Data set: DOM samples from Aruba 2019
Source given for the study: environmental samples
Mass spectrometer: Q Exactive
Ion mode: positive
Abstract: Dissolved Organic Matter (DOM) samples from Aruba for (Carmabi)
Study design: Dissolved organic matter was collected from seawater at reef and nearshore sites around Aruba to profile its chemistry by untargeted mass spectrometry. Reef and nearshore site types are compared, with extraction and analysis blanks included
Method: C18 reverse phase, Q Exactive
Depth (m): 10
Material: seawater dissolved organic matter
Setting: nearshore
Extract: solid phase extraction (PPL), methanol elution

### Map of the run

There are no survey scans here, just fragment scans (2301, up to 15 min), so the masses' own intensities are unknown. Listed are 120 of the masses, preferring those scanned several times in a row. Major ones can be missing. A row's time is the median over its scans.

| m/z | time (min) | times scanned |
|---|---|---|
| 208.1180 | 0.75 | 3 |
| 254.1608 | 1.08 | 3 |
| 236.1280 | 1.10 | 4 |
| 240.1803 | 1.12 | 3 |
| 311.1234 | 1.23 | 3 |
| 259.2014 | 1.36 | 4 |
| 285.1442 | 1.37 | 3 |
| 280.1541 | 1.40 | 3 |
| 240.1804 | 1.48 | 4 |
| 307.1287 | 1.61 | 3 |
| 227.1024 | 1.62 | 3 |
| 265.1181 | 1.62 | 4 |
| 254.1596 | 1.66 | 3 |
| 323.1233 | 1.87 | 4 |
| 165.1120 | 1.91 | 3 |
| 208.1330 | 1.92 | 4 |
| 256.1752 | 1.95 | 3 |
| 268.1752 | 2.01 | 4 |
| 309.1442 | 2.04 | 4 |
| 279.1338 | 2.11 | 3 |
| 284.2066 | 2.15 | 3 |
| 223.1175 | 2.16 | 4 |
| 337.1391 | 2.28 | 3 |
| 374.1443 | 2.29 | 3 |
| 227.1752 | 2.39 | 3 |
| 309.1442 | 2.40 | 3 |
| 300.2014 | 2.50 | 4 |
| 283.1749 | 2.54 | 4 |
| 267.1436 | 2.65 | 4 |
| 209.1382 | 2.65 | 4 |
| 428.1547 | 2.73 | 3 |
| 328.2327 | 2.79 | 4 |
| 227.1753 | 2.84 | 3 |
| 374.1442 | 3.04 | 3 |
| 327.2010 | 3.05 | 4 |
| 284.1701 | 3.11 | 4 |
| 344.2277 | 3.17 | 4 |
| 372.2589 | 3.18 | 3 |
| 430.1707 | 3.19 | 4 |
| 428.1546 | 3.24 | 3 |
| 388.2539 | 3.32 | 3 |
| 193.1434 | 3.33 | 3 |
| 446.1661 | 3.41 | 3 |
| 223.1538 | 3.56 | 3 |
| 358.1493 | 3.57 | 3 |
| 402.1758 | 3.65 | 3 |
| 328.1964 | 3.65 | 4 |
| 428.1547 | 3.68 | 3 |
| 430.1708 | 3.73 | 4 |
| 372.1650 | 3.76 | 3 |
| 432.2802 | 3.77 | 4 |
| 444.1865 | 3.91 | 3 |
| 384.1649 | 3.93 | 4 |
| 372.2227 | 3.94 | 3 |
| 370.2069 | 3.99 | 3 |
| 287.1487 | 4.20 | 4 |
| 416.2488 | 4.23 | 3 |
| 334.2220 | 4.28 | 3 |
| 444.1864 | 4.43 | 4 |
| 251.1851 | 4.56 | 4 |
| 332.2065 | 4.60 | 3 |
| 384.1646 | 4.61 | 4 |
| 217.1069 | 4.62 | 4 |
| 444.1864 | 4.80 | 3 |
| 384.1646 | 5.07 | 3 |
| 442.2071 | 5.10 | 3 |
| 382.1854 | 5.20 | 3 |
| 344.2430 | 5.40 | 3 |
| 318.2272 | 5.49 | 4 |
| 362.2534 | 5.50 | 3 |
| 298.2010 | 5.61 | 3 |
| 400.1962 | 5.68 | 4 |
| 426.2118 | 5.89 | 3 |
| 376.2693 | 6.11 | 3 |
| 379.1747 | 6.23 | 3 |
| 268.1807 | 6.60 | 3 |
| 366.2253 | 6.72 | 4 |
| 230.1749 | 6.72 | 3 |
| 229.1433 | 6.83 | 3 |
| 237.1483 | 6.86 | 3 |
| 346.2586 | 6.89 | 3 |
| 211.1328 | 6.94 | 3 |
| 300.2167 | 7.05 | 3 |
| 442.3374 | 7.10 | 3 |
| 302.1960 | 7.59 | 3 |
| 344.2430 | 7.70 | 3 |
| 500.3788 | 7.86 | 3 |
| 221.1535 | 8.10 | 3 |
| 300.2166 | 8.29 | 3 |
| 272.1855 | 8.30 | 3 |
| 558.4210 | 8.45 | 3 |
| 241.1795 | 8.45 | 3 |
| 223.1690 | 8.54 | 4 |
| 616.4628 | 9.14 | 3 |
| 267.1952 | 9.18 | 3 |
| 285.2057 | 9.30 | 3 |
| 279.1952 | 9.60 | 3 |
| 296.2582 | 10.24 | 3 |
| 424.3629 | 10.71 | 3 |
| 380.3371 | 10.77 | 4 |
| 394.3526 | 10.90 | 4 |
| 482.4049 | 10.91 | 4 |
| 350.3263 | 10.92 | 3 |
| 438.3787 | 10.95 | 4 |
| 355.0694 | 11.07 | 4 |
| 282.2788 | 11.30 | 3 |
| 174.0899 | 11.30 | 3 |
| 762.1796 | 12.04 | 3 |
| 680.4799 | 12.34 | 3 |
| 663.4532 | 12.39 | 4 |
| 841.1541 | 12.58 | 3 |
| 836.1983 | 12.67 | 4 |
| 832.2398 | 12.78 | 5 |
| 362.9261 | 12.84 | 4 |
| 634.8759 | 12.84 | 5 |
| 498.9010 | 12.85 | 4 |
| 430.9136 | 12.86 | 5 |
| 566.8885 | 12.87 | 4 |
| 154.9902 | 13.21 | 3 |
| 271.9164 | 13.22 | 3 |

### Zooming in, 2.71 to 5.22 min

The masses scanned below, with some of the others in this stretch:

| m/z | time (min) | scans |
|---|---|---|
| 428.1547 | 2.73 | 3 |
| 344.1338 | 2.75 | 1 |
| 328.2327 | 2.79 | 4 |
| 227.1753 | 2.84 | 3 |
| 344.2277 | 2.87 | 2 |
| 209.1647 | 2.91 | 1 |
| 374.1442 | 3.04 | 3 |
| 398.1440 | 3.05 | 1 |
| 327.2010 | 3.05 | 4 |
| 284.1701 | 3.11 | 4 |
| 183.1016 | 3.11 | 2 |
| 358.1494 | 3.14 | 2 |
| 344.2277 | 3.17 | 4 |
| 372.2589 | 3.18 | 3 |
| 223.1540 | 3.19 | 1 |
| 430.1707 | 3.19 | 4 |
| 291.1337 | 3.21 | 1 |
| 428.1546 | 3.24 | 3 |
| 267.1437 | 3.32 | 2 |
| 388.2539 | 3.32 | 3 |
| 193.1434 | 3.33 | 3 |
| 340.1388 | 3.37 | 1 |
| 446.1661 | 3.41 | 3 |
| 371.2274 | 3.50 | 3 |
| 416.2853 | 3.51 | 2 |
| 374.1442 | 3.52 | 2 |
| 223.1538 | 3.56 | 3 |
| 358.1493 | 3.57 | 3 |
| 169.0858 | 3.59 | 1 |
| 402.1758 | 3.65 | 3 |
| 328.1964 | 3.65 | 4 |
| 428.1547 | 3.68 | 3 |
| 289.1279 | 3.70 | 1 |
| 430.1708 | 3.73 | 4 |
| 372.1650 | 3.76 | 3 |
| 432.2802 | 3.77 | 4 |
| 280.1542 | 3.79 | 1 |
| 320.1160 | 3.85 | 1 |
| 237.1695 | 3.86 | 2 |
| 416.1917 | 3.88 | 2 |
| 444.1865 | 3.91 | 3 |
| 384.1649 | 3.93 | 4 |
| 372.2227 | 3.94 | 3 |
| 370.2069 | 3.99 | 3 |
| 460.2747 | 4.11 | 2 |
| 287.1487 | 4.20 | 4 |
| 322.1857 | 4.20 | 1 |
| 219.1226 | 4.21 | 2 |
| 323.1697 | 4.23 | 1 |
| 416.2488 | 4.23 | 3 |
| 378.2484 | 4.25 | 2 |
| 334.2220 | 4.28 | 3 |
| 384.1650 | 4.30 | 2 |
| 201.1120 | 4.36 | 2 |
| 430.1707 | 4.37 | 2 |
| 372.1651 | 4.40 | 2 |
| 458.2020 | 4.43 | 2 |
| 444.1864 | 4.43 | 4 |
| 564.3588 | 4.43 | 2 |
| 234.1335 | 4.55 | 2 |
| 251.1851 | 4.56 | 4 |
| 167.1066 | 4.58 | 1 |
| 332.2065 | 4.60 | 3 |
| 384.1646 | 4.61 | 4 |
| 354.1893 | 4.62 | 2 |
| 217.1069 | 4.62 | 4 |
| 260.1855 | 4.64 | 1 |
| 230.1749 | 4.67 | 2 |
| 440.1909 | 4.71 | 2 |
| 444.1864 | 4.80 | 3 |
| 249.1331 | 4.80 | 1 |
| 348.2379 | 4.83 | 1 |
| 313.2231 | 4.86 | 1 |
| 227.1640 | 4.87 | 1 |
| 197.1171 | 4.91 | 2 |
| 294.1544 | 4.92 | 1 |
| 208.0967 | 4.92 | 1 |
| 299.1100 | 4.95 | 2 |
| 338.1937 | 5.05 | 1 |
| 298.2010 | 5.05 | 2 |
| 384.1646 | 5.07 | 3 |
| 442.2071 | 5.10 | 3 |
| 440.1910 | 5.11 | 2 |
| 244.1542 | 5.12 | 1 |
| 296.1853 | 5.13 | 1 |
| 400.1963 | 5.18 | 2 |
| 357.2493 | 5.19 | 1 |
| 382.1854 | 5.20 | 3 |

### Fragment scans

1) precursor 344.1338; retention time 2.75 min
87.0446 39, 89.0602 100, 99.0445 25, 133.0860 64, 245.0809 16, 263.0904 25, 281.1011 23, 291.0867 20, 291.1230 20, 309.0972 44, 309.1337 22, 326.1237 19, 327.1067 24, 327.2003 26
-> Ion C15H22NO8+, likely [M+NH4]+ of C15H18O8; structure open.
Peaks: 326.1237 C15H20NO7+ (loss of H2O) | 309.0972 C15H17O7+ (loss of H2O + NH3) | 291.0867 C15H15O6+ (loss of 2 H2O + NH3) | 245.0809 C14H13O4+ | 133.0860 C6H13O3+ | 99.0445 C5H7O2+ | 89.0602 C4H9O2+ | 87.0446 C4H7O2+

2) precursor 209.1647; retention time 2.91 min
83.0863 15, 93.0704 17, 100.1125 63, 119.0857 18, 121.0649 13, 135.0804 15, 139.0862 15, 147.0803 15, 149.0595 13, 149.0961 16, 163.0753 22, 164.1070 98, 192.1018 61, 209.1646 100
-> Ion formula C12H21N2O+; adduct and structure open.
Peaks: 209.1646 precursor | 164.1070 C10H14NO+ (loss of C2H7N) | 149.0961 C10H13O+ (loss of C2H8N2) | 139.0862 C7H11N2O+ (loss of C5H10) | 135.0804 C9H11O+ (loss of C3H10N2) | 121.0649 C8H9O+ (loss of C4H12N2) | 119.0857 C9H11+ (loss of C3H10N2O) | 100.1125 C6H14N+ (loss of C6H7NO) | 93.0704 C7H9+ (loss of C5H12N2O) | 83.0863 C6H11+ (loss of C6H10N2O)

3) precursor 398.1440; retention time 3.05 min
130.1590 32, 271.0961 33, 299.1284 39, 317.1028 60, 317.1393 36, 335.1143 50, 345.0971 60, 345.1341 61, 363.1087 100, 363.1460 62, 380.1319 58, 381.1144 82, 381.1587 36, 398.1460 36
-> Ion formula C18H24NO9+; adduct and structure open.
Peaks: 398.1460 precursor | 363.1087 C18H19O8+ (loss of H2O + NH3) | 345.0971 C18H17O7+ (loss of 2 H2O + NH3) | 317.1028 C17H17O6+ | 271.0961 C16H15O4+

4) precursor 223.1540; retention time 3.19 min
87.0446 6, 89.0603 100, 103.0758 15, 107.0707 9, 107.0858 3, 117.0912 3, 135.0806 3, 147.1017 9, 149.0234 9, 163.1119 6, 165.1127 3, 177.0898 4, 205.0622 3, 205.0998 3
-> Ion C10H23O5+, likely [M+H]+ of C10H22O5; structure open.
Peaks: 147.1017 C7H15O3+ (loss of C3H8O2) | 107.0707 C4H11O3+ (loss of C6H12O2) | 103.0758 C5H11O2+ (loss of C5H12O3) | 89.0603 C4H9O2+ (loss of C6H14O3) | 87.0446 C4H7O2+
Structure candidates for C10H22O5 [M+H]+, most likely first: CC(O)COC(C)COCCOCCO (in silico) (0.16) | 2-[2-[2-(2-hydroxyethoxy)ethoxy]propoxy]propan-1-ol, CC(CO)OCC(C)OCCOCCO (0.08) | CC(CO)OC(C)COCCOCCO (in silico) (0.03) | other (0.73)

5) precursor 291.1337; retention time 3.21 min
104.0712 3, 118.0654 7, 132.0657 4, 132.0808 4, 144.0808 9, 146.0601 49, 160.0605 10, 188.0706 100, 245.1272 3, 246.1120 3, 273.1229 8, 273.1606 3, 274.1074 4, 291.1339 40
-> Ion formula C15H19N2O4+; adduct and structure open.
Peaks: 291.1339 precursor | 273.1229 C15H17N2O3+ (loss of H2O) | 188.0706 C11H10NO2+ (loss of C4H9NO2) | 160.0605 C6H10NO4+ (loss of C9H9N) | 146.0601 C9H8NO+ (loss of C6H11NO3) | 144.0808 C10H10N+ (loss of C5H9NO4) | 132.0657 C5H10NO3+ (loss of C10H9NO) | 118.0654 C8H8N+ (loss of C7H11NO4)

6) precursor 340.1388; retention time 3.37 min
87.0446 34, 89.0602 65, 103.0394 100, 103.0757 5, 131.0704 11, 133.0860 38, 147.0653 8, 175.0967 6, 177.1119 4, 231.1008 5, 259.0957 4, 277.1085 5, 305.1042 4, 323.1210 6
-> Ion C16H22NO7+, likely [M+NH4]+ of C16H18O7; structure open.
Peaks: 177.1119 C8H17O4+ (loss of C8H5NO3) | 175.0967 C8H15O4+ (loss of C8H7NO3) | 147.0653 C6H11O4+ (loss of C10H11NO3) | 133.0860 C6H13O3+ | 131.0704 C6H11O3+ | 103.0757 C5H11O2+ | 103.0394 C4H7O3+ | 89.0602 C4H9O2+ | 87.0446 C4H7O2+

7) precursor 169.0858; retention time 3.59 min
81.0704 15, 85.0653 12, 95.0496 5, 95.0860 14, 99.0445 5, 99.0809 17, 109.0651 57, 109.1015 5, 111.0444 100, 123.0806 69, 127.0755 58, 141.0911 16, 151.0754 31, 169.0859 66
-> Ion C9H13O3+, likely [M+H]+ of C9H12O3; structure open.
Peaks: 169.0859 precursor | 151.0754 C9H11O2+ (loss of H2O) | 141.0911 C8H13O2+ (loss of CO) | 127.0755 C7H11O2+ (loss of C2H2O) | 123.0806 C8H11O+ (loss of CH2O2) | 111.0444 C6H7O2+ (loss of C3H6O) | 109.0651 C7H9O+ (loss of C2H4O2) | 99.0809 C6H11O+ (loss of C3H2O2) | 99.0445 C5H7O2+ (loss of C4H6O) | 95.0860 C7H11+ (loss of C2H2O3) | 95.0496 C6H7O+ (loss of C3H6O2) | 85.0653 C5H9O+ (loss of C4H4O2) | 81.0704 C6H9+ (loss of C3H4O3)
Structure candidates for C9H12O3 [M+H]+, most likely first: 3-methyl-2-(3-oxobutyl)-2H-furan-5-one, CC(=O)CCC1OC(=O)C=C1C (0.22) | 3,5-dimethyl-5-(2-oxopropyl)furan-2-one, CC(=O)CC1(C)C=C(C)C(=O)O1 (0.04) | 8-oxaspiro[4.5]decane-7,9-dione, O=C1CC2(CCCC2)CC(=O)O1 (0.03) | other (0.71)

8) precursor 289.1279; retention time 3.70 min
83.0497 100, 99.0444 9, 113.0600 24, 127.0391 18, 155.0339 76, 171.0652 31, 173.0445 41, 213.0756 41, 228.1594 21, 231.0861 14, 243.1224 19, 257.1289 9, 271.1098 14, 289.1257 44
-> Ion formula C13H21O7+; adduct and structure open.
Peaks: 289.1257 precursor | 243.1224 C12H19O5+ (loss of CH2O2) | 231.0861 C10H15O6+ (loss of C3H6O) | 213.0756 C10H13O5+ (loss of C3H8O2) | 173.0445 C7H9O5+ (loss of C6H12O2) | 171.0652 C8H11O4+ (loss of C5H10O3) | 155.0339 C7H7O4+ (loss of C6H14O3) | 127.0391 C6H7O3+ (loss of C7H14O4) | 113.0600 C6H9O2+ (loss of C7H12O5) | 99.0444 C5H7O2+ (loss of C8H14O5) | 83.0497 C5H7O+
Structure candidates for C13H20O7 [M+H]+, most likely first: CC1(C)OCC(C2OC(=O)C3(CO)OC(C)(C)OC23)O1 (0.20) | CC1(C)OC2OC(COC=O)C3OC(C)(C)OC3C2O1 (0.08) | CC1(C)OCC(C2OC(=O)C(O)C3OC(C)(C)OC23)O1 (0.07) | other (0.65)

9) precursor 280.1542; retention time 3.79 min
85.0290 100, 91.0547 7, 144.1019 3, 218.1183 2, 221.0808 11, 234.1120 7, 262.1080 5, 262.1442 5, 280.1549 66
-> Ion formula C15H22NO4+; adduct and structure open. Likely class: Fatty Acyls.
Peaks: 280.1549 precursor | 262.1442 C15H20NO3+ (loss of H2O) | 234.1120 C13H16NO3+ (loss of C2H6O) | 221.0808 C12H13O4+ (loss of C3H9N) | 91.0547 C7H7+ (loss of C8H15NO4) | 85.0290 C4H5O2+ (loss of C11H17NO2)

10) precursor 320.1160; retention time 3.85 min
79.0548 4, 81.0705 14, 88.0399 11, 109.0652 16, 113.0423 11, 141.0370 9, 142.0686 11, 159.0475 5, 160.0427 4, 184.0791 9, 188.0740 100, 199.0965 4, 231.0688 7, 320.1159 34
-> Ion C13H22NO6S+, likely [M+H]+ of C13H21NO6S; structure open.
Peaks: 320.1159 precursor | 231.0688 C10H15O4S+ (loss of C3H7NO2) | 199.0965 C10H15O4+ (loss of C3H7NO2S) | 188.0740 C8H14NO2S+ (loss of C5H8O4) | 184.0791 C9H14NOS+ (loss of C4H8O5) | 160.0427 C6H10NO2S+ (loss of C7H12O4) | 159.0475 C7H11O2S+ (loss of C6H11NO4) | 142.0686 C7H12NS+ (loss of C6H10O6) | 141.0370 C7H9OS+ (loss of C6H13NO5) | 113.0423 C6H9S+ | 109.0652 C7H9O+ | 88.0399 C3H6NO2+ | 81.0705 C6H9+ | 79.0548 C6H7+

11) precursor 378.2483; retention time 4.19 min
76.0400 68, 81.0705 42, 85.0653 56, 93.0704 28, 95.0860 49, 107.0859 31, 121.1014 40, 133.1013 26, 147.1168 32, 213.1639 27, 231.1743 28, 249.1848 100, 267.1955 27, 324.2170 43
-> Ion C18H36NO7+, likely [M+H]+ of C18H35NO7; structure open.
Peaks: 324.2170 C18H30NO4+ (loss of 3 H2O) | 267.1955 C16H27O3+ | 249.1848 C16H25O2+ | 231.1743 C16H23O+ | 213.1639 C16H21+ | 147.1168 C11H15+ | 133.1013 C10H13+ | 121.1014 C9H13+ | 107.0859 C8H11+ | 95.0860 C7H11+ | 93.0704 C7H9+ | 85.0653 C5H9O+ | 81.0705 C6H9+ | 76.0400 C2H6NO2+

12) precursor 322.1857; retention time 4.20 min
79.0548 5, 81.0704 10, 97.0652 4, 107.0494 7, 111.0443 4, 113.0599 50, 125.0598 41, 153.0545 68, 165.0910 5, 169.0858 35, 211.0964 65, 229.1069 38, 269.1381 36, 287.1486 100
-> Ion C14H28NO7+, likely [M+NH4]+ of C14H24O7; structure open.
Peaks: 287.1486 C14H23O6+ (loss of H2O + NH3) | 269.1381 C14H21O5+ (loss of 2 H2O + NH3) | 229.1069 C11H17O5+ | 211.0964 C11H15O4+ | 169.0858 C9H13O3+ | 165.0910 C10H13O2+ | 153.0545 C8H9O3+ | 125.0598 C7H9O2+ | 113.0599 C6H9O2+ | 111.0443 C6H7O2+ | 107.0494 C7H7O+ | 97.0652 C6H9O+ | 81.0704 C6H9+ | 79.0548 C6H7+

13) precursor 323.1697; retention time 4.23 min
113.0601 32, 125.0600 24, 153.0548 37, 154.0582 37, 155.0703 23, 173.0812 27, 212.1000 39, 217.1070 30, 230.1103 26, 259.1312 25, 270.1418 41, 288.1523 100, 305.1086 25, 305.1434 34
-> Ion formula C14H27O8+; adduct and structure open. This scan alone may not settle the call.

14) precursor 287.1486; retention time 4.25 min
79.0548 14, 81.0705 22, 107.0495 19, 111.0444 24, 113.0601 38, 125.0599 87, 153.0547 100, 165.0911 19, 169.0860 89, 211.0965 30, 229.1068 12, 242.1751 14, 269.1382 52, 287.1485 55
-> Elutes with scan 12, and together they fit one molecule, C14H24O7, as [M+NH4]+ there and [M+H-H2O]+ here. The ion is then C14H23O6+.
Peaks: 287.1485 precursor | 269.1382 C14H21O5+ (loss of H2O) | 229.1068 C11H17O5+ (loss of C3H6O) | 211.0965 C11H15O4+ (loss of C3H8O2) | 169.0860 C9H13O3+ (loss of C5H10O3) | 165.0911 C10H13O2+ (loss of C4H10O4) | 153.0547 C8H9O3+ (loss of C6H14O3) | 125.0599 C7H9O2+ (loss of C7H14O4) | 113.0601 C6H9O2+ (loss of C8H14O4) | 111.0444 C6H7O2+ (loss of C8H16O4) | 107.0495 C7H7O+ (loss of C7H16O5) | 81.0705 C6H9+ | 79.0548 C6H7+

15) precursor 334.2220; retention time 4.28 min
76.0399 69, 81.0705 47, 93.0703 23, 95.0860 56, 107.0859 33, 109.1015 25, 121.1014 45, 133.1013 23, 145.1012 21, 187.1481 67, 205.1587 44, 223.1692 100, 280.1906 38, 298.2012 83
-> Ion C16H32NO6+, likely [M+H]+ of C16H31NO6; structure open.
Peaks: 298.2012 C16H28NO4+ (loss of 2 H2O) | 280.1906 C16H26NO3+ (loss of 3 H2O) | 223.1692 C14H23O2+ | 205.1587 C14H21O+ | 187.1481 C14H19+ | 145.1012 C11H13+ | 133.1013 C10H13+ | 121.1014 C9H13+ | 109.1015 C8H13+ | 107.0859 C8H11+ | 95.0860 C7H11+ | 93.0703 C7H9+ | 81.0705 C6H9+ | 76.0399 C2H6NO2+
Structure candidates for C16H31NO6 [M+H]+, most likely first: O=C(O)CNC(=O)CCCCCCCC(O)C(O)CCCCO (in silico) (0.13) | other (0.87)

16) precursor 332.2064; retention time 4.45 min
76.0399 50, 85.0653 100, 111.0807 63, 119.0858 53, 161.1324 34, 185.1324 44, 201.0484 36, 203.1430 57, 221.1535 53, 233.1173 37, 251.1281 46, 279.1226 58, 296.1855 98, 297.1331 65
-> Ion C16H30NO6+, likely [M+H]+ of C16H29NO6; structure open.
Peaks: 296.1855 C16H26NO4+ (loss of 2 H2O) | 251.1281 C14H19O4+ | 233.1173 C14H17O3+ | 221.1535 C14H21O2+ | 203.1430 C14H19O+ | 185.1324 C14H17+ | 161.1324 C12H17+ | 119.0858 C9H11+ | 111.0807 C7H11O+ | 85.0653 C5H9O+ | 76.0399 C2H6NO2+

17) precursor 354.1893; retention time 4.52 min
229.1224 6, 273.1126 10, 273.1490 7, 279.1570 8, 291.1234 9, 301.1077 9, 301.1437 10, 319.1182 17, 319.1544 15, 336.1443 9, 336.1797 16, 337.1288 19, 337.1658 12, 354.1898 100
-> Elutes with scan 16, and the two masses fit one molecule, C16H29NO6, as [M+H]+ there and [M+Na]+ here. From this scan alone: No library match. No confident formula. Precursor loses H2O to 336.1797, C2H5NO2 to 279.1570.

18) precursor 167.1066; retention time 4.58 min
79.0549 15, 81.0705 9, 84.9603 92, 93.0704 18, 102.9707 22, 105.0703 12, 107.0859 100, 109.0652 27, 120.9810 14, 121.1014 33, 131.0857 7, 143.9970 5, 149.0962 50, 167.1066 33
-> Ion formula C10H15O2+; adduct and structure open. May be an in-source fragment.
Peaks: 167.1066 precursor | 149.0962 C10H13O+ (loss of H2O) | 131.0857 C10H11+ (loss of 2 H2O) | 121.1014 C9H13+ (loss of CH2O2) | 109.0652 C7H9O+ (loss of C3H6O) | 107.0859 C8H11+ (loss of C2H4O2) | 105.0703 C8H9+ (loss of C2H6O2) | 93.0704 C7H9+ (loss of C3H6O2) | 81.0705 C6H9+ (loss of C4H6O2) | 79.0549 C6H7+ (loss of C4H8O2)

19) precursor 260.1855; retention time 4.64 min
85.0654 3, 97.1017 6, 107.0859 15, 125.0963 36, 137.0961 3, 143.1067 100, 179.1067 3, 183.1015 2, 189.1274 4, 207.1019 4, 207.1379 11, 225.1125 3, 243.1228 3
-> Ion C13H26NO4+, likely [M+NH4]+ of C13H22O4; structure open.
Peaks: 207.1379 C13H19O2+ (loss of 2 H2O + NH3) | 189.1274 C13H17O+ | 143.1067 C8H15O2+ (loss of C5H11NO2) | 125.0963 C8H13O+ (loss of C5H13NO3) | 107.0859 C8H11+ | 97.1017 C7H13+ (loss of C6H13NO4)

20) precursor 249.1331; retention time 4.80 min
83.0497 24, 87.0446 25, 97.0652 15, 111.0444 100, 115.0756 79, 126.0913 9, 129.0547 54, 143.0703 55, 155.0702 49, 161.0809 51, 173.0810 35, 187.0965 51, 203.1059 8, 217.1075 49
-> Ion C11H21O6+, likely [M+H]+ of C11H20O6; structure open.
Peaks: 217.1075 C10H17O5+ (loss of CH4O) | 187.0965 C9H15O4+ (loss of C2H6O2) | 173.0810 C8H13O4+ (loss of C3H8O2) | 161.0809 C7H13O4+ (loss of C4H8O2) | 155.0702 C8H11O3+ | 143.0703 C7H11O3+ (loss of C4H10O3) | 129.0547 C6H9O3+ (loss of C5H12O3) | 115.0756 C6H11O2+ (loss of C5H10O4) | 111.0444 C6H7O2+ | 97.0652 C6H9O+ (loss of C5H12O5) | 87.0446 C4H7O2+ (loss of C7H14O4) | 83.0497 C5H7O+ (loss of C6H14O5)
Structure candidates for C11H20O6 [M+H]+, most likely first: 6-O-[2-(2-hydroxyethoxy)ethyl] 1-O-methyl hexanedioate, COC(=O)CCCCC(=O)OCCOCCO (in silico) (0.13) | O=C(O)CCCCCC(=O)OCCOCCO (in silico) (0.04) | other (0.83)

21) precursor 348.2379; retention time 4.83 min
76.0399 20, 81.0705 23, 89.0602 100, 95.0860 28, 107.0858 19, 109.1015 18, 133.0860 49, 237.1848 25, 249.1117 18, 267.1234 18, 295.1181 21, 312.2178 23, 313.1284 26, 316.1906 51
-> Best ion formula, uncertain: C17H34NO6+.
Peaks: 312.2178 C17H30NO4+ (loss of 2 H2O) | 237.1848 C15H25O2+ | 133.0860 C6H13O3+ | 109.1015 C8H13+ | 107.0858 C8H11+ | 95.0860 C7H11+ | 89.0602 C4H9O2+ | 81.0705 C6H9+ | 76.0399 C2H6NO2+

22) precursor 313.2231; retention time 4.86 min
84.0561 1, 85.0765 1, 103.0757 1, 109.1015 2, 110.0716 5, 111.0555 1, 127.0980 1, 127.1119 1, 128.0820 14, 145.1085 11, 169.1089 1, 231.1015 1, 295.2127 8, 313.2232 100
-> Best ion formula, uncertain: C15H29N4O3+.
Peaks: 313.2232 precursor | 295.2127 C15H27N4O2+ (loss of H2O) | 169.1089 C7H13N4O+ (loss of C8H16O2) | 145.1085 C5H13N4O+ (loss of C10H16O2) | 128.0820 C5H10N3O+ (loss of C10H19NO2) | 127.1119 C8H15O+ (loss of C7H14N4O2) | 111.0555 C5H7N2O+ | 110.0716 C5H8N3+ | 109.1015 C8H13+ | 103.0757 C5H11O2+ | 85.0765 C4H9N2+ | 84.0561 C3H6N3+

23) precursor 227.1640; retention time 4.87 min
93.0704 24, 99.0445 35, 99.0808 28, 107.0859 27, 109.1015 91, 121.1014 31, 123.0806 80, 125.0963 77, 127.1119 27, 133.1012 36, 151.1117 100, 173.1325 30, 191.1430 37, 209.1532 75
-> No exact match. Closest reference: 7-methylidene-10-oxo-4-propan-2-ylundec-5-enoic acid, C=C(C=CC(CCC(=O)O)C(C)C)CCC(C)=O ([M+H]+ 253.1798), shifted by -26.0157 (-C2H2). Formula C13H22O3, [M+H]+. The link is tentative.
Peaks: 209.1532 C13H21O2+ (loss of H2O) | 191.1430 C13H19O+ (loss of 2 H2O) | 173.1325 C13H17+ (loss of 3 H2O) | 151.1117 C10H15O+ (loss of C3H8O2) | 133.1012 C10H13+ | 127.1119 C8H15O+ (loss of C5H8O2) | 123.0806 C8H11O+ (loss of C5H12O2) | 121.1014 C9H13+ (loss of C4H10O3) | 109.1015 C8H13+ (loss of C5H10O3) | 107.0859 C8H11+ (loss of C5H12O3) | 99.0445 C5H7O2+ (loss of C8H16O) | 93.0704 C7H9+ (loss of C6H14O3)

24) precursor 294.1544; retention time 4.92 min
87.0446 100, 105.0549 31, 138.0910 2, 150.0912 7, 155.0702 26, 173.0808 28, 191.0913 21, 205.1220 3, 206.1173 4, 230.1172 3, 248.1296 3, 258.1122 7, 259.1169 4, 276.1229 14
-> [M+NH4]+ of C12H20O7; best candidate, uncertain: 3R-[3R-(3R-Hydroxybutyryloxy)-butyryloxy)buteric acid, CC(O)CC(=O)OC(C)CC(=O)OC(C)CC(=O)O.
Peaks: 191.0913 C8H15O5+ (loss of C4H9NO2) | 173.0808 C8H13O4+ (loss of C4H11NO3) | 155.0702 C8H11O3+ | 150.0912 C9H12NO+ | 105.0549 C4H9O3+ (loss of C8H15NO4) | 87.0446 C4H7O2+
Structure candidates for C12H20O7 [M+NH4]+, most likely first: 3R-[3R-(3R-Hydroxybutyryloxy)-butyryloxy)buteric acid, CC(O)CC(=O)OC(C)CC(=O)OC(C)CC(=O)O (0.69) | other (0.31)

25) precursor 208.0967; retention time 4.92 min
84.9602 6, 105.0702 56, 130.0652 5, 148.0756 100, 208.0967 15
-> Ion C11H14NO3+, likely [M+H]+ of C11H13NO3; structure open.
Peaks: 208.0967 precursor | 148.0756 C9H10NO+ (loss of C2H4O2) | 130.0652 C9H8N+ (loss of C2H6O3) | 105.0702 C8H9+ (loss of C3H5NO3)

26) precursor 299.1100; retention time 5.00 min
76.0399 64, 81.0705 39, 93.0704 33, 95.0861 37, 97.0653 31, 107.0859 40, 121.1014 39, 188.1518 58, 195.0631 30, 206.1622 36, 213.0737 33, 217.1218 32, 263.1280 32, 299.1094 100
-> Elutes with scan 24, and the two masses fit one molecule, C12H20O7, as [M+NH4]+ there and [M+Na]+ here. So this ion is probably C12H20NaO7+.
Peaks: 299.1094 precursor | 213.0737 C8H14NaO5+ (loss of C4H6O2) | 195.0631 C8H12NaO4+ (loss of C4H8O3) | 121.1014 C9H13+ (loss of C3H7NaO7) | 107.0859 C8H11+ (loss of C4H9NaO7) | 97.0653 C6H9O+ | 95.0861 C7H11+ | 93.0704 C7H9+ | 81.0705 C6H9+
Structure candidates for C12H20O7 [M+Na]+, most likely first: 3R-[3R-(3R-Hydroxybutyryloxy)-butyryloxy)buteric acid, CC(O)CC(=O)OC(C)CC(=O)OC(C)CC(=O)O (0.44) | other (0.56)

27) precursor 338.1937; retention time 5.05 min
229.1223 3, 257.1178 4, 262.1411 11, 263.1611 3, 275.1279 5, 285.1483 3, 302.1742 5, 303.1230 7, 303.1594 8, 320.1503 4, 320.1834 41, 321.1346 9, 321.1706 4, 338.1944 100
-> Best ion formula, uncertain: C16H29NNaO5+.
Peaks: 338.1944 precursor | 320.1834 C16H27NNaO4+ (loss of H2O) | 262.1411 C13H21NNaO3+ (loss of C3H8O2) | 229.1223 C15H17O2+

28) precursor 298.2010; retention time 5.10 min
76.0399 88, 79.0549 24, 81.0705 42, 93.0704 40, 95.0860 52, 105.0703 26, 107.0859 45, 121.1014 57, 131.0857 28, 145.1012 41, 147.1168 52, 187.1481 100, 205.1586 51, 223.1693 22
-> A weak lead: FA 14:2;O amide of glycine, C16H27NO4, [M+H]+.
Peaks: 223.1693 C14H23O2+ (loss of C2H5NO2) | 205.1586 C14H21O+ (loss of C2H7NO3) | 187.1481 C14H19+ | 147.1168 C11H15+ (loss of C5H13NO4) | 145.1012 C11H13+ | 131.0857 C10H11+ | 121.1014 C9H13+ (loss of C7H15NO4) | 107.0859 C8H11+ (loss of C8H17NO4) | 105.0703 C8H9+ (loss of C8H19NO4) | 95.0860 C7H11+ | 93.0704 C7H9+ | 81.0705 C6H9+ | 79.0549 C6H7+ | 76.0399 C2H6NO2+

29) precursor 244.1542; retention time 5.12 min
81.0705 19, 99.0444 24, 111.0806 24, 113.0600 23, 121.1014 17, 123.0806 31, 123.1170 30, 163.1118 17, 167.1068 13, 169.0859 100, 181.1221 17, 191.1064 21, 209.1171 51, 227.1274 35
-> Ion formula C12H22NO4+; adduct and structure open.
Peaks: 227.1274 C12H19O4+ (loss of NH3) | 209.1171 C12H17O3+ (loss of H2O + NH3) | 191.1064 C12H15O2+ (loss of 2 H2O + NH3) | 181.1221 C11H17O2+ (loss of CH5NO2) | 169.0859 C9H13O3+ (loss of C3H9NO) | 167.1068 C10H15O2+ (loss of C2H7NO2) | 163.1118 C11H15O+ | 123.1170 C9H15+ (loss of C3H7NO4) | 123.0806 C8H11O+ (loss of C4H11NO3) | 121.1014 C9H13+ (loss of C3H9NO4) | 113.0600 C6H9O2+ (loss of C6H13NO2) | 111.0806 C7H11O+ (loss of C5H11NO3) | 99.0444 C5H7O2+ (loss of C7H15NO2) | 81.0705 C6H9+ (loss of C6H13NO4)

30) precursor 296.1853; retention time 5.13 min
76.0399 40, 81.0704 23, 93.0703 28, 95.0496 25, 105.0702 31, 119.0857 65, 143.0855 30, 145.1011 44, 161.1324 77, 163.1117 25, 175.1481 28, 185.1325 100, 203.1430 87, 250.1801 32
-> Ion C16H26NO4+, likely [M+H]+ of C16H25NO4; structure open.
Peaks: 250.1801 C15H24NO2+ (loss of CH2O2) | 203.1430 C14H19O+ (loss of C2H7NO3) | 185.1325 C14H17+ | 175.1481 C13H19+ (loss of C3H7NO4) | 163.1117 C11H15O+ (loss of C5H11NO3) | 161.1324 C12H17+ (loss of C4H9NO4) | 145.1011 C11H13+ (loss of C5H13NO4) | 143.0855 C11H11+ | 119.0857 C9H11+ (loss of C7H15NO4) | 105.0702 C8H9+ (loss of C8H17NO4) | 95.0496 C6H7O+ | 93.0703 C7H9+ | 81.0704 C6H9+ | 76.0399 C2H6NO2+

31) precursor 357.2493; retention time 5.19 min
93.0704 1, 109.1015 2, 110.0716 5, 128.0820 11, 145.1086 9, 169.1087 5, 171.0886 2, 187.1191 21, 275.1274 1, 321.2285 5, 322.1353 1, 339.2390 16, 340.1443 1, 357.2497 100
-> Best ion formula, uncertain: C17H33N4O4+.
Peaks: 357.2497 precursor | 339.2390 C17H31N4O3+ (loss of H2O) | 321.2285 C17H29N4O2+ (loss of 2 H2O) | 187.1191 C7H15N4O2+ (loss of C10H18O2) | 171.0886 C6H11N4O2+ (loss of C11H22O2) | 169.1087 C7H13N4O+ (loss of C10H20O3) | 145.1086 C5H13N4O+ | 128.0820 C5H10N3O+ | 110.0716 C5H8N3+ | 109.1015 C8H13+ | 93.0704 C7H9+

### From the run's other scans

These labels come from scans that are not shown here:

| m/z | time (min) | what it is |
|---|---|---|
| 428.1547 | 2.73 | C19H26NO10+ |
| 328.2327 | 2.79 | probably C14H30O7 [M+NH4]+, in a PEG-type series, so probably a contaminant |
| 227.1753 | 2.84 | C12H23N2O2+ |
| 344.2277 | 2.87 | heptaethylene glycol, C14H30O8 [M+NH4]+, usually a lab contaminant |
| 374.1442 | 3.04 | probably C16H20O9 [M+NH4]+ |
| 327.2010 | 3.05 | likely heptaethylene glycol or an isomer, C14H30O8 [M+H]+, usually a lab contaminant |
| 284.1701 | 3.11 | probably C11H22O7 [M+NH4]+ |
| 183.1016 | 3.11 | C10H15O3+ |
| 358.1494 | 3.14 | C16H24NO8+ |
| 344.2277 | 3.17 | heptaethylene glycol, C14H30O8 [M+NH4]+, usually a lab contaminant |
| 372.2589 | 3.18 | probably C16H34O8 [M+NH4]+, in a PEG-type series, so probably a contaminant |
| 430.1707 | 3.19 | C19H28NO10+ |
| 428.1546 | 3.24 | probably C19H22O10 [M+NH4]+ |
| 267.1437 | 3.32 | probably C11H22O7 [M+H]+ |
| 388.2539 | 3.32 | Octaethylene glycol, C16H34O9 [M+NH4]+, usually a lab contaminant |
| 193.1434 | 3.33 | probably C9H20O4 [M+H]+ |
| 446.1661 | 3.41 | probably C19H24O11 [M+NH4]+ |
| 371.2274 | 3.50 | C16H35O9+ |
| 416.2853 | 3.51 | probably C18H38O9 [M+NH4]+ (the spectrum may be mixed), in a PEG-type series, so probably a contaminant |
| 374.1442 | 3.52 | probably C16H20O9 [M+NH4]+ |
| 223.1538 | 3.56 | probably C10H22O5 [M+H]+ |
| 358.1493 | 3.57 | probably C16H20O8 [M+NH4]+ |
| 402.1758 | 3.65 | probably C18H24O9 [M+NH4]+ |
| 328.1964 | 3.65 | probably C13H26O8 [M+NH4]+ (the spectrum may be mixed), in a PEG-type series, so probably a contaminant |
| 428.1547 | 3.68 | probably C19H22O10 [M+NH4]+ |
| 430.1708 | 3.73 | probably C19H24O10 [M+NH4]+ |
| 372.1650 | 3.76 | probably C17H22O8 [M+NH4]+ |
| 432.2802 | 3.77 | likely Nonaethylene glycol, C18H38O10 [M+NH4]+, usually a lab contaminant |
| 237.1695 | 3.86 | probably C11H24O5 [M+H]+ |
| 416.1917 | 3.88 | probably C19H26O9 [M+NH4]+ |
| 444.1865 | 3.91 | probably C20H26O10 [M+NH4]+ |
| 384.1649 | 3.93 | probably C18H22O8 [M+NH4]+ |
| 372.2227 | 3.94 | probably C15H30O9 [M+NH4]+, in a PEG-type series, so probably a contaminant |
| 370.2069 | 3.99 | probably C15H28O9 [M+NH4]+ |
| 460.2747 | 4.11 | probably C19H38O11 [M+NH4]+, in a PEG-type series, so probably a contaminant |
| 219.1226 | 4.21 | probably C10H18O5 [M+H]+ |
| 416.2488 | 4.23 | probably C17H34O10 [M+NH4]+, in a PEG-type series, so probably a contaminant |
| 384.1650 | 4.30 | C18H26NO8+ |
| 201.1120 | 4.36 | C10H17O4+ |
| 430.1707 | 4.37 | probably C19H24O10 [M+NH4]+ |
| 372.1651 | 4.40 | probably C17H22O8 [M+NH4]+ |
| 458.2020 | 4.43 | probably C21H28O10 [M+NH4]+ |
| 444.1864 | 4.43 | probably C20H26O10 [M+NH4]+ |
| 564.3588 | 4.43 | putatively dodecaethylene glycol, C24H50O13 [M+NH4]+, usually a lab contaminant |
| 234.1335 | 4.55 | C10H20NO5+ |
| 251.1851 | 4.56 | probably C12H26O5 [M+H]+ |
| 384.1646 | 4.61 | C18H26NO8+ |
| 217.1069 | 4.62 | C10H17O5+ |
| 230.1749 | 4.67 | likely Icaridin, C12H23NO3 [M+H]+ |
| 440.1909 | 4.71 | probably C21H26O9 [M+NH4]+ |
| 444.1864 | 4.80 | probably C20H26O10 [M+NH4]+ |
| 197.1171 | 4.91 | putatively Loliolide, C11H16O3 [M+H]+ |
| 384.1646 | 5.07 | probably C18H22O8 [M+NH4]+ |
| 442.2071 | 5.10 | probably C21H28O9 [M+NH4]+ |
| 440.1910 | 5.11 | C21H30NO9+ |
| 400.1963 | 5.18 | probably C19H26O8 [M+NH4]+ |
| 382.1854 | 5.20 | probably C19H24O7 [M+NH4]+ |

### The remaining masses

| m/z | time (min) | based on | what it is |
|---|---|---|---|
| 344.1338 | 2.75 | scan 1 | probably C15H18O8 [M+NH4]+ |
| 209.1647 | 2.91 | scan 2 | C12H21N2O+ |
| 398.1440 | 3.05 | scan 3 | C18H24NO9+ |
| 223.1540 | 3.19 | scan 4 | probably C10H22O5 [M+H]+ |
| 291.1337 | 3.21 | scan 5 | C15H19N2O4+ |
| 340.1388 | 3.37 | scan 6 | probably C16H18O7 [M+NH4]+ |
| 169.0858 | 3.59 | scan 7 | probably C9H12O3 [M+H]+ |
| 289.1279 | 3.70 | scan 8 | C13H21O7+ |
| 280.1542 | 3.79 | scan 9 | C15H22NO4+ |
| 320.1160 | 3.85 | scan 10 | probably C13H21NO6S [M+H]+ |
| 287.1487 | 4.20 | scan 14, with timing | probably [M+H-H2O]+ of the molecule that gives 322.1857 (C14H24O7) |
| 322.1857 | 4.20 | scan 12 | probably C14H24O7 [M+NH4]+ |
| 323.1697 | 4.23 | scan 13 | probably C14H27O8+ |
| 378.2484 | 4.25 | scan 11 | probably C18H35NO7 [M+H]+ |
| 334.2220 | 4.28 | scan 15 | probably C16H31NO6 [M+H]+ |
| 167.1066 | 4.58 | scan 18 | C10H15O2+ |
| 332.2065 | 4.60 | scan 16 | probably C16H29NO6 [M+H]+ |
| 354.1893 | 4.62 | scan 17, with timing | probably [M+Na]+ of the molecule that gives 332.2065 (C16H29NO6) |
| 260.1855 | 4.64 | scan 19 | probably C13H22O4 [M+NH4]+ |
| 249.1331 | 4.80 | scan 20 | probably C11H20O6 [M+H]+ |
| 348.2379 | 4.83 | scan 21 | tentatively C17H34NO6+ |
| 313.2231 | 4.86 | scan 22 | tentatively C15H29N4O3+ |
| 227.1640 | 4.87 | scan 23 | probably C13H22O3 [M+H]+ |
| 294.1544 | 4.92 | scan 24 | tentatively 3R-[3R-(3R-Hydroxybutyryloxy)-butyryloxy)buteric acid, C12H20O7 [M+NH4]+ |
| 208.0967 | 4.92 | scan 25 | probably C11H13NO3 [M+H]+ |
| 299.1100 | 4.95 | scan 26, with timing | probably [M+Na]+ of the molecule that gives 294.1544 (C12H20O7) |
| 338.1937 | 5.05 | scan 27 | tentatively C16H29NNaO5+ |
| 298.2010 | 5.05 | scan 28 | tentatively FA 14:2;O amide of glycine, C16H27NO4 [M+H]+ |
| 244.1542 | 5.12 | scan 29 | C12H22NO4+ |
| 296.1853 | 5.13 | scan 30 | probably C16H25NO4 [M+H]+ |
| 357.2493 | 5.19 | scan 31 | tentatively C17H33N4O4+ |

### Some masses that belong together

- At 4.20 min, 2 masses probably come from one molecule, C14H24O7: 322.1857 [M+NH4]+ and 287.1487 [M+H-H2O]+.
- At 4.60 min, 2 masses probably come from one molecule, C16H29NO6: 332.2065 [M+H]+ and 354.1893 [M+Na]+.
- At 4.92 min, 2 masses probably come from one molecule, tentatively 3R-[3R-(3R-Hydroxybutyryloxy)-butyryloxy)buteric acid (C12H20O7): 294.1544 [M+NH4]+ and 299.1100 [M+Na]+.